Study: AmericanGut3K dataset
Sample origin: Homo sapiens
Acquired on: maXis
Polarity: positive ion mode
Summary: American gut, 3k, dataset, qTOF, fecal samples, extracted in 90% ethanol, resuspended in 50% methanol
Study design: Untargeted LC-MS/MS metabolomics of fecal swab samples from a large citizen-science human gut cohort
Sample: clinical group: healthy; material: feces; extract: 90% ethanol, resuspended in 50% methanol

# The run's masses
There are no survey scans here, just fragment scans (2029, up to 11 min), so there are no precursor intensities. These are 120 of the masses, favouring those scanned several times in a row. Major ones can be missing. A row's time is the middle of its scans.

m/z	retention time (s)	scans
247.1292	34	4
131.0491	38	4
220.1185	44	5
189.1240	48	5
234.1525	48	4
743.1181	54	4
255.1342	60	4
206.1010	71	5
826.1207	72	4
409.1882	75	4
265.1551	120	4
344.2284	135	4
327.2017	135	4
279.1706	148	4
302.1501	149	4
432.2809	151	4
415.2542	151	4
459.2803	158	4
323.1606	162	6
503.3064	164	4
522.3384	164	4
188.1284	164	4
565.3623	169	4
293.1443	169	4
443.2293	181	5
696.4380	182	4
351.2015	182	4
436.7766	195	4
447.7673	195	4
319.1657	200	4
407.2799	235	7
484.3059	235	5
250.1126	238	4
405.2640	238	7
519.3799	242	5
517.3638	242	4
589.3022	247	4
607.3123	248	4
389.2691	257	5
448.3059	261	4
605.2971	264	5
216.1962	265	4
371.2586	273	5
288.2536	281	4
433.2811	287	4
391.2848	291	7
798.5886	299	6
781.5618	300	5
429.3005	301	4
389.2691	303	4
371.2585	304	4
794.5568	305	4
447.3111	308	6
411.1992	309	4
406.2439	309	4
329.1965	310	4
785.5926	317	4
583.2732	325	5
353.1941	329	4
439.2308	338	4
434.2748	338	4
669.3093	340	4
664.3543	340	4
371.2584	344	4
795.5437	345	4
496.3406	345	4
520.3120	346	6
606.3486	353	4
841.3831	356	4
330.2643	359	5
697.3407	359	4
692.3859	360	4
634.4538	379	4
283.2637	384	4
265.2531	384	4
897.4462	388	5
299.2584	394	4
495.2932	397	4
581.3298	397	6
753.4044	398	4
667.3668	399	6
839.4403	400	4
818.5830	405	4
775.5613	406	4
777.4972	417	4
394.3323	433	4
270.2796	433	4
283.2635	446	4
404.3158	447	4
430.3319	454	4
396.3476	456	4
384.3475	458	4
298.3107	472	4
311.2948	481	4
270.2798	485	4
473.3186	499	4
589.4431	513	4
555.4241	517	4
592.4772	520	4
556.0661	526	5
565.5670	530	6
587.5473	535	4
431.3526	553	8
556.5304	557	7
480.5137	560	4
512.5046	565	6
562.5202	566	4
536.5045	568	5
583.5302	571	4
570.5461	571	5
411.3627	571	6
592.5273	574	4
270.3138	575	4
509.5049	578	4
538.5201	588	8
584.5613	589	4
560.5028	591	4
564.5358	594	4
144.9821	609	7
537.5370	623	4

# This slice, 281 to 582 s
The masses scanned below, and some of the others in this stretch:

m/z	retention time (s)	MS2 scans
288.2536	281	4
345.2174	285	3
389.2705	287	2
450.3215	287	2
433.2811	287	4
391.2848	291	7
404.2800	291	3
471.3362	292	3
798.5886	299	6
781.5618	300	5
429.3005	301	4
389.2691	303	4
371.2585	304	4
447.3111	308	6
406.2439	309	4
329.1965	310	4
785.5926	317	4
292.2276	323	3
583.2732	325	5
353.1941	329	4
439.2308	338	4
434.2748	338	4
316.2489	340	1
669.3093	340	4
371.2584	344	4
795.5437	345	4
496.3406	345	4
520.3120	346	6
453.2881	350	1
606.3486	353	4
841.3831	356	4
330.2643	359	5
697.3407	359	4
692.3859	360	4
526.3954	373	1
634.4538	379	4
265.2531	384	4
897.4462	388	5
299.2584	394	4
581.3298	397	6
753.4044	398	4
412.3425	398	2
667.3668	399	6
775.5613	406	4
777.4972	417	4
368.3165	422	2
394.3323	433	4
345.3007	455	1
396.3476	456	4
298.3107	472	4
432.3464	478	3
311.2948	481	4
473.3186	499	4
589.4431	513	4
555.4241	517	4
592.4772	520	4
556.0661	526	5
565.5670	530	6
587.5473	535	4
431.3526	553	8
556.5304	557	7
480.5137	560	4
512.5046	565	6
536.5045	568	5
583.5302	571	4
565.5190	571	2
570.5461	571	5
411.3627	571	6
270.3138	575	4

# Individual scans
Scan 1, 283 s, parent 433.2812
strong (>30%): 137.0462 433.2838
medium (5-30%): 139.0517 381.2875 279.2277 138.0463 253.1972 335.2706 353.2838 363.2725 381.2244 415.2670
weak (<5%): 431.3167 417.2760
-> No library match. Ranked ion formulas (unconfirmed): C23H37N4O4+ 0.20.

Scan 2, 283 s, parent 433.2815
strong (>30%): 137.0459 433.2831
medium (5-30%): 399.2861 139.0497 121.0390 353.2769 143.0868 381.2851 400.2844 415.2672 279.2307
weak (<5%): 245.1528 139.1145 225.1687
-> Best ion formula, uncertain: C23H37N4O4+.

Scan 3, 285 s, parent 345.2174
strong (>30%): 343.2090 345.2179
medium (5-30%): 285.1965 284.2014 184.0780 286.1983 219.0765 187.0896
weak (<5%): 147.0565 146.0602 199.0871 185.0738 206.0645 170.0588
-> Best ion formula, uncertain: C20H29N2O3+. This scan alone may not settle the call.

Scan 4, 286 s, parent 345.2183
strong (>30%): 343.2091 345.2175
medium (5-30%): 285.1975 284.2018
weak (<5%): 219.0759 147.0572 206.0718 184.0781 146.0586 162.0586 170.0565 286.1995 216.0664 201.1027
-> Best ion formula, uncertain: C20H29N2O3+. This scan alone may not settle the call. Much of the strong signal is not assigned to this ion.

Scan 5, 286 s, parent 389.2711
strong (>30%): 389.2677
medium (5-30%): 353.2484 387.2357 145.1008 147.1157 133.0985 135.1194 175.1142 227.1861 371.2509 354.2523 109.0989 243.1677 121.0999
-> Best ion formula, uncertain: C24H37O4+. This scan alone may not settle the call.

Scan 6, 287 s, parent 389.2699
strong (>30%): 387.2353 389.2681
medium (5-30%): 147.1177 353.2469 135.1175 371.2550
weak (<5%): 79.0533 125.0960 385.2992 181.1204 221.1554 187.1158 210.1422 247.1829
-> Best ion formula, uncertain: C24H37O4+. Much of the strong signal is not assigned to this ion.

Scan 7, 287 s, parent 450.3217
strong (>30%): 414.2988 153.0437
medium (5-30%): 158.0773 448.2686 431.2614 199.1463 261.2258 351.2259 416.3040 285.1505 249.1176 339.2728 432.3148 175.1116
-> Tentatively glycodeoxycholic acid, CC(CCC(=O)NCC(=O)O)C1CCC2C3CCC4CC(O)CCC4(C)C3CC(O)C12C (C26H43NO5, [M+H]+). Much of the strong signal is not assigned to this ion.

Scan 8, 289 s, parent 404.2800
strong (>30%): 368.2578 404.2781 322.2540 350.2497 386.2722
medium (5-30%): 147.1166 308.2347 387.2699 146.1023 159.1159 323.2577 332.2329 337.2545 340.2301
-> Likely formula C24H37NO4 ([M+H]+, ion C24H38NO4+).
Structure candidates for C24H37NO4 [M+H]+, most likely first:
CC(CCC(=O)O)C1CCC2C3CCC4CC(=O)CCC4(C)C3CC(=O)NC12C 0.22
Flavichalasine B, CC1=CC2C3C(CC(=O)C24C(=O)NC(CC(C)C)C4C1C)CC(O)CCC3(C)O 0.06
CC(CCC(=O)O)C1CCC2C3CC(O)C4CC(O)CCC45C=NC35CCC12C 0.03
other 0.69

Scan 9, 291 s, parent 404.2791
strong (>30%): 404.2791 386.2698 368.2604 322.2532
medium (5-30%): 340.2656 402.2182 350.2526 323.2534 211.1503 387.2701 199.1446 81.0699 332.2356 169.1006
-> Ion formula C24H38NO4+; adduct and structure open. Class: Steroids and steroid derivatives.

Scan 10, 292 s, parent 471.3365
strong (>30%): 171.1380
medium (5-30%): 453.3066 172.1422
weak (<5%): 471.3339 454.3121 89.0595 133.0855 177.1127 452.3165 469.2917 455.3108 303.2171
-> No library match. Ranked ion formulas (unconfirmed): C24H47N4O3S+ 0.23. By mass alone: 171.1380 C10H19O2+.

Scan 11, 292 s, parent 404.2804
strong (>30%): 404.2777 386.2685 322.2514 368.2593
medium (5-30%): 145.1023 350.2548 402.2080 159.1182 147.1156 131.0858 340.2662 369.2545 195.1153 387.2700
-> Likely formula C24H37NO4 ([M+H]+, ion C24H38NO4+).

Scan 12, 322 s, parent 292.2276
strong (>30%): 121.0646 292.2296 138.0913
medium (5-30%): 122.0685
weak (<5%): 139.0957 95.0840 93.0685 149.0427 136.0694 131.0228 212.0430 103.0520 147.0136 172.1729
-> N-[2-(4-hydroxyphenyl)ethyl]decanamide, C18H29NO2, [M+H]+, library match (level 2). SMILES CCCCCCCCCC(=O)NCCc1ccc(O)cc1. Belongs to Benzenoids / Phenols.

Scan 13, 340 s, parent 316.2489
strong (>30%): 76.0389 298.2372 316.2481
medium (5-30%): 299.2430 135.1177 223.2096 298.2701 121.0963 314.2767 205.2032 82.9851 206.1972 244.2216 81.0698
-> Ion formula C17H34NO4+; adduct and structure open. Class: Carboxylic acids and derivatives.

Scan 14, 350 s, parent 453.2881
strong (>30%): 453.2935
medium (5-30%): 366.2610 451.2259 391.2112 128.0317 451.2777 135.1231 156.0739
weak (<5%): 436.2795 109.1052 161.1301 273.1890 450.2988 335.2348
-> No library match. Formula: undetermined.

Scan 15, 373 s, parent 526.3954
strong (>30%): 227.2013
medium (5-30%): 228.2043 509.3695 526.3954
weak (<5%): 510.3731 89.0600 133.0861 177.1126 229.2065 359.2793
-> Tentatively CCCCCCCCCCCC(=O)OCCOCCOCCOCCOCCOCCOCCO or a related isomer (C26H52O9, [M+NH4]+). Class: Fatty Acyls.
Structure candidates for C26H52O9 [M+NH4]+, most likely first:
CCCCCCCCCCCC(=O)OCCOCCOCCOCCOCCOCCOCCO 0.43
other 0.57

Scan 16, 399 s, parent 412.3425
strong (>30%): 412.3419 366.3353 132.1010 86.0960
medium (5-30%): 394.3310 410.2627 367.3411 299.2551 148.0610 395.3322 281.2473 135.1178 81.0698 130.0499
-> Ion formula C24H46NO4+; adduct and structure open. Class: Carboxylic acids and derivatives.

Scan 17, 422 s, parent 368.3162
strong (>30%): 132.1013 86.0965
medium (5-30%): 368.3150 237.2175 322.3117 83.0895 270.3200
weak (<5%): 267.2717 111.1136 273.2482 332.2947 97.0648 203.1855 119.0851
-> Likely formula C22H41NO3 ([M+H]+, ion C22H42NO3+). Class: Carboxylic acids and derivatives.

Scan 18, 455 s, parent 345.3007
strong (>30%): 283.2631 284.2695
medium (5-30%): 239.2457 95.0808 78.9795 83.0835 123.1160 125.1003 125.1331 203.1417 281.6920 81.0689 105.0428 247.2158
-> Ion formula C20H41O4+; adduct and structure open.
Structure candidates for C20H40O4 [M+H]+, most likely first:
2-(2-hydroxyethoxy)ethyl hexadecanoate, CCCCCCCCCCCCCCCC(=O)OCCOCCO 0.29
14-(1-hydroxyethoxy)-3,3,14-trimethylpentadecanoic acid, CC(O)OC(C)(C)CCCCCCCCCCC(C)(C)CC(=O)O 0.17
1-hydroxybutan-2-yl 10-hydroxyhexadecanoate, CCCCCCC(O)CCCCCCCCC(=O)OC(CC)CO 0.04
other 0.50

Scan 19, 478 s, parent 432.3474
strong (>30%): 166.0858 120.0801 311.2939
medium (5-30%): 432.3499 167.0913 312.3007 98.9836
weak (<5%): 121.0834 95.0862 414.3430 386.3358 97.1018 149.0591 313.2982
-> Level 3: C27H45NO3 | [M+H]+ | CCCCCCCCCCCCCCCCCC(=O)NC(Cc1ccccc1)C(=O)O or isomer Chain isomers are possible.

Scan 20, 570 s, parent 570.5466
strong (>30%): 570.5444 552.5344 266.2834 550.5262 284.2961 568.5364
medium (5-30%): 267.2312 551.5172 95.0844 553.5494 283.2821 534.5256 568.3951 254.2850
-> Ion formula C35H72NO4+; adduct and structure open. This scan alone may not settle the call.

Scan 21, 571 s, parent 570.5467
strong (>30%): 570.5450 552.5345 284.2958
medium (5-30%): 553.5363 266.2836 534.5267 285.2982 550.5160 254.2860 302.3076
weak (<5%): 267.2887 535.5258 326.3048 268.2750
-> Tentatively the lipid Cer 35:0;O3 (C35H71NO4, [M+H]+).

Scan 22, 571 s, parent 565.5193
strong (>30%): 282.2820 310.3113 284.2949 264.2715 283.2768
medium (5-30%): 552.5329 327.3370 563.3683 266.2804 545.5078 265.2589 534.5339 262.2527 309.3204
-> Best ion formula, uncertain: C36H69O4+. This scan alone may not settle the call. Much of the strong signal is not assigned to this ion.

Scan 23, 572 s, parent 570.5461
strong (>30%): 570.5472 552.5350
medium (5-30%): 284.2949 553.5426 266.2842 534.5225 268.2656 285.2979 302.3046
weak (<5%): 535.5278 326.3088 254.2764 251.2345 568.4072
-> Tentatively the lipid Cer 35:0;O3 (C35H71NO4, [M+H]+).

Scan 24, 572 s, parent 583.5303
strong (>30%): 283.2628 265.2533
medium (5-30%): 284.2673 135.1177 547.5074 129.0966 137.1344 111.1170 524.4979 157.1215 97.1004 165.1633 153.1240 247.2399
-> Likely formula C36H70O5 ([M+H]+, ion C36H71O5+). Class: Fatty Acyls.

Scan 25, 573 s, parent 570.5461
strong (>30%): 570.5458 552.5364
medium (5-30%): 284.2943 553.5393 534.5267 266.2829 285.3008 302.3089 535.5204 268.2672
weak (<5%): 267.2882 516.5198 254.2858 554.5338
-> Tentatively the lipid Cer 35:0;O3 (C35H71NO4, [M+H]+). This scan alone may not settle the call.

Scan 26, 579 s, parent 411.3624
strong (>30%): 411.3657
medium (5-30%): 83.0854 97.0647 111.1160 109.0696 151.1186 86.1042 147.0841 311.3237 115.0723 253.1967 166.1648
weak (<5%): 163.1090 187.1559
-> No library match. Ranked ion formulas (unconfirmed): C29H47O+ 0.13. By mass alone: 111.1160 C8H15+, 83.0854 C6H11+.

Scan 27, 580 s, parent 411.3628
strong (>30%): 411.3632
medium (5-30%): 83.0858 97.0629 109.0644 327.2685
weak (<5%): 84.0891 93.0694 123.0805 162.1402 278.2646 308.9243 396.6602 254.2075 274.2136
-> Best ion formula, uncertain: C29H47O+.

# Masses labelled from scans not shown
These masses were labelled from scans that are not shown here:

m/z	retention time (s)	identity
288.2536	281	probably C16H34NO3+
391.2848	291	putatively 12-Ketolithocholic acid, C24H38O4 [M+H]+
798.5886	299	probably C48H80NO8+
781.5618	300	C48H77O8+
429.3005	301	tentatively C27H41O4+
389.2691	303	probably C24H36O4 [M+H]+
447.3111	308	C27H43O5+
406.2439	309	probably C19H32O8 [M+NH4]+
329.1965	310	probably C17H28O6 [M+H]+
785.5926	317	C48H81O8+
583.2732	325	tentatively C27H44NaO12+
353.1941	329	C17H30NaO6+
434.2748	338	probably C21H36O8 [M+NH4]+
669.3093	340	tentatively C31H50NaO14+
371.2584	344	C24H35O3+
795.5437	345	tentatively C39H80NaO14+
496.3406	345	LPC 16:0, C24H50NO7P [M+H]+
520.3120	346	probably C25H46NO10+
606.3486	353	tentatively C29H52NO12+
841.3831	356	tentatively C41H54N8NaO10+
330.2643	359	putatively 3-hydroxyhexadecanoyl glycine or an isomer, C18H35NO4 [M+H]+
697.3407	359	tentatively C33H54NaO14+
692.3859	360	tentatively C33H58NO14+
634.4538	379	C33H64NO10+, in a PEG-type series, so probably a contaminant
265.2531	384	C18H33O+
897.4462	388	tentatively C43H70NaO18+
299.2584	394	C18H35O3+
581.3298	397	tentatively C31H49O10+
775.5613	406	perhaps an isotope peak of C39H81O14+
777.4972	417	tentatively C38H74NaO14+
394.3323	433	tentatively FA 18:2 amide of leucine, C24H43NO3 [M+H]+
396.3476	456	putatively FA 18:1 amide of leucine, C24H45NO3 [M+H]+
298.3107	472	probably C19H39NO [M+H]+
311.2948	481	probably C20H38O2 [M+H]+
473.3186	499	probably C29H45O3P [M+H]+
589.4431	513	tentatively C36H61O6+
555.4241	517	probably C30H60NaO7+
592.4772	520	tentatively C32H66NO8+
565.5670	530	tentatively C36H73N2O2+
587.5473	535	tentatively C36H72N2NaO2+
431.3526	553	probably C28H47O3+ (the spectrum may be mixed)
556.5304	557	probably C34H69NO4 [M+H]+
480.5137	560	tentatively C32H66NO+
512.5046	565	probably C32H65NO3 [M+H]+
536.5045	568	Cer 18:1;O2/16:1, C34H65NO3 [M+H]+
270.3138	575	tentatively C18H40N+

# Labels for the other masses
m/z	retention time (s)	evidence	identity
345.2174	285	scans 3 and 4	tentatively C20H29N2O3+
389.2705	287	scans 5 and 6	tentatively C24H37O4+
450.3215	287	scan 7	tentatively glycodeoxycholic acid, C26H43NO5 [M+H]+ (the spectrum may be mixed)
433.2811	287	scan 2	tentatively C23H37N4O4+
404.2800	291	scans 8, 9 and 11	probably C24H37NO4 [M+H]+
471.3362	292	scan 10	unknown
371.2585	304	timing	probably [M+H-H2O]+ of the molecule that gives 389.2691 (C24H36O4)
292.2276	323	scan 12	putatively N-[2-(4-hydroxyphenyl)ethyl]decanamide, C18H29NO2 [M+H]+
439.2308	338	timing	probably [M+Na]+ of the molecule that gives 434.2748 (C21H36O8)
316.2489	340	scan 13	C17H34NO4+
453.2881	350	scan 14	unknown
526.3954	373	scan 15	tentatively CCCCCCCCCCCC(=O)OCCOCCOCCOCCOCCOCCOCCO or an isomer, C26H52O9 [M+NH4]+, usually a lab contaminant
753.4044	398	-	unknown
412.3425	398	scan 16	C24H46NO4+
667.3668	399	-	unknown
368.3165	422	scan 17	probably C22H41NO3 [M+H]+
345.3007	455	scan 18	C20H41O4+
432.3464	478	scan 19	tentatively CCCCCCCCCCCCCCCCCC(=O)NC(Cc1ccccc1)C(=O)O or an isomer, C27H45NO3 [M+H]+
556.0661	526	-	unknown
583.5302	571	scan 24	probably C36H70O5 [M+H]+
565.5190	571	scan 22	tentatively C36H69O4+ (the spectrum may be mixed)
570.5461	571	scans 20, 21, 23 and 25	tentatively Cer 35:0;O3, C35H71NO4 [M+H]+
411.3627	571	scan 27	tentatively C29H47O+

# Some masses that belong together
- At 303 s, 2 masses probably come from one molecule, C24H36O4: 389.2691 [M+H]+ and 371.2585 [M+H-H2O]+.
- At 338 s, 2 masses probably come from one molecule, C21H36O8: 434.2748 [M+NH4]+ and 439.2308 [M+Na]+.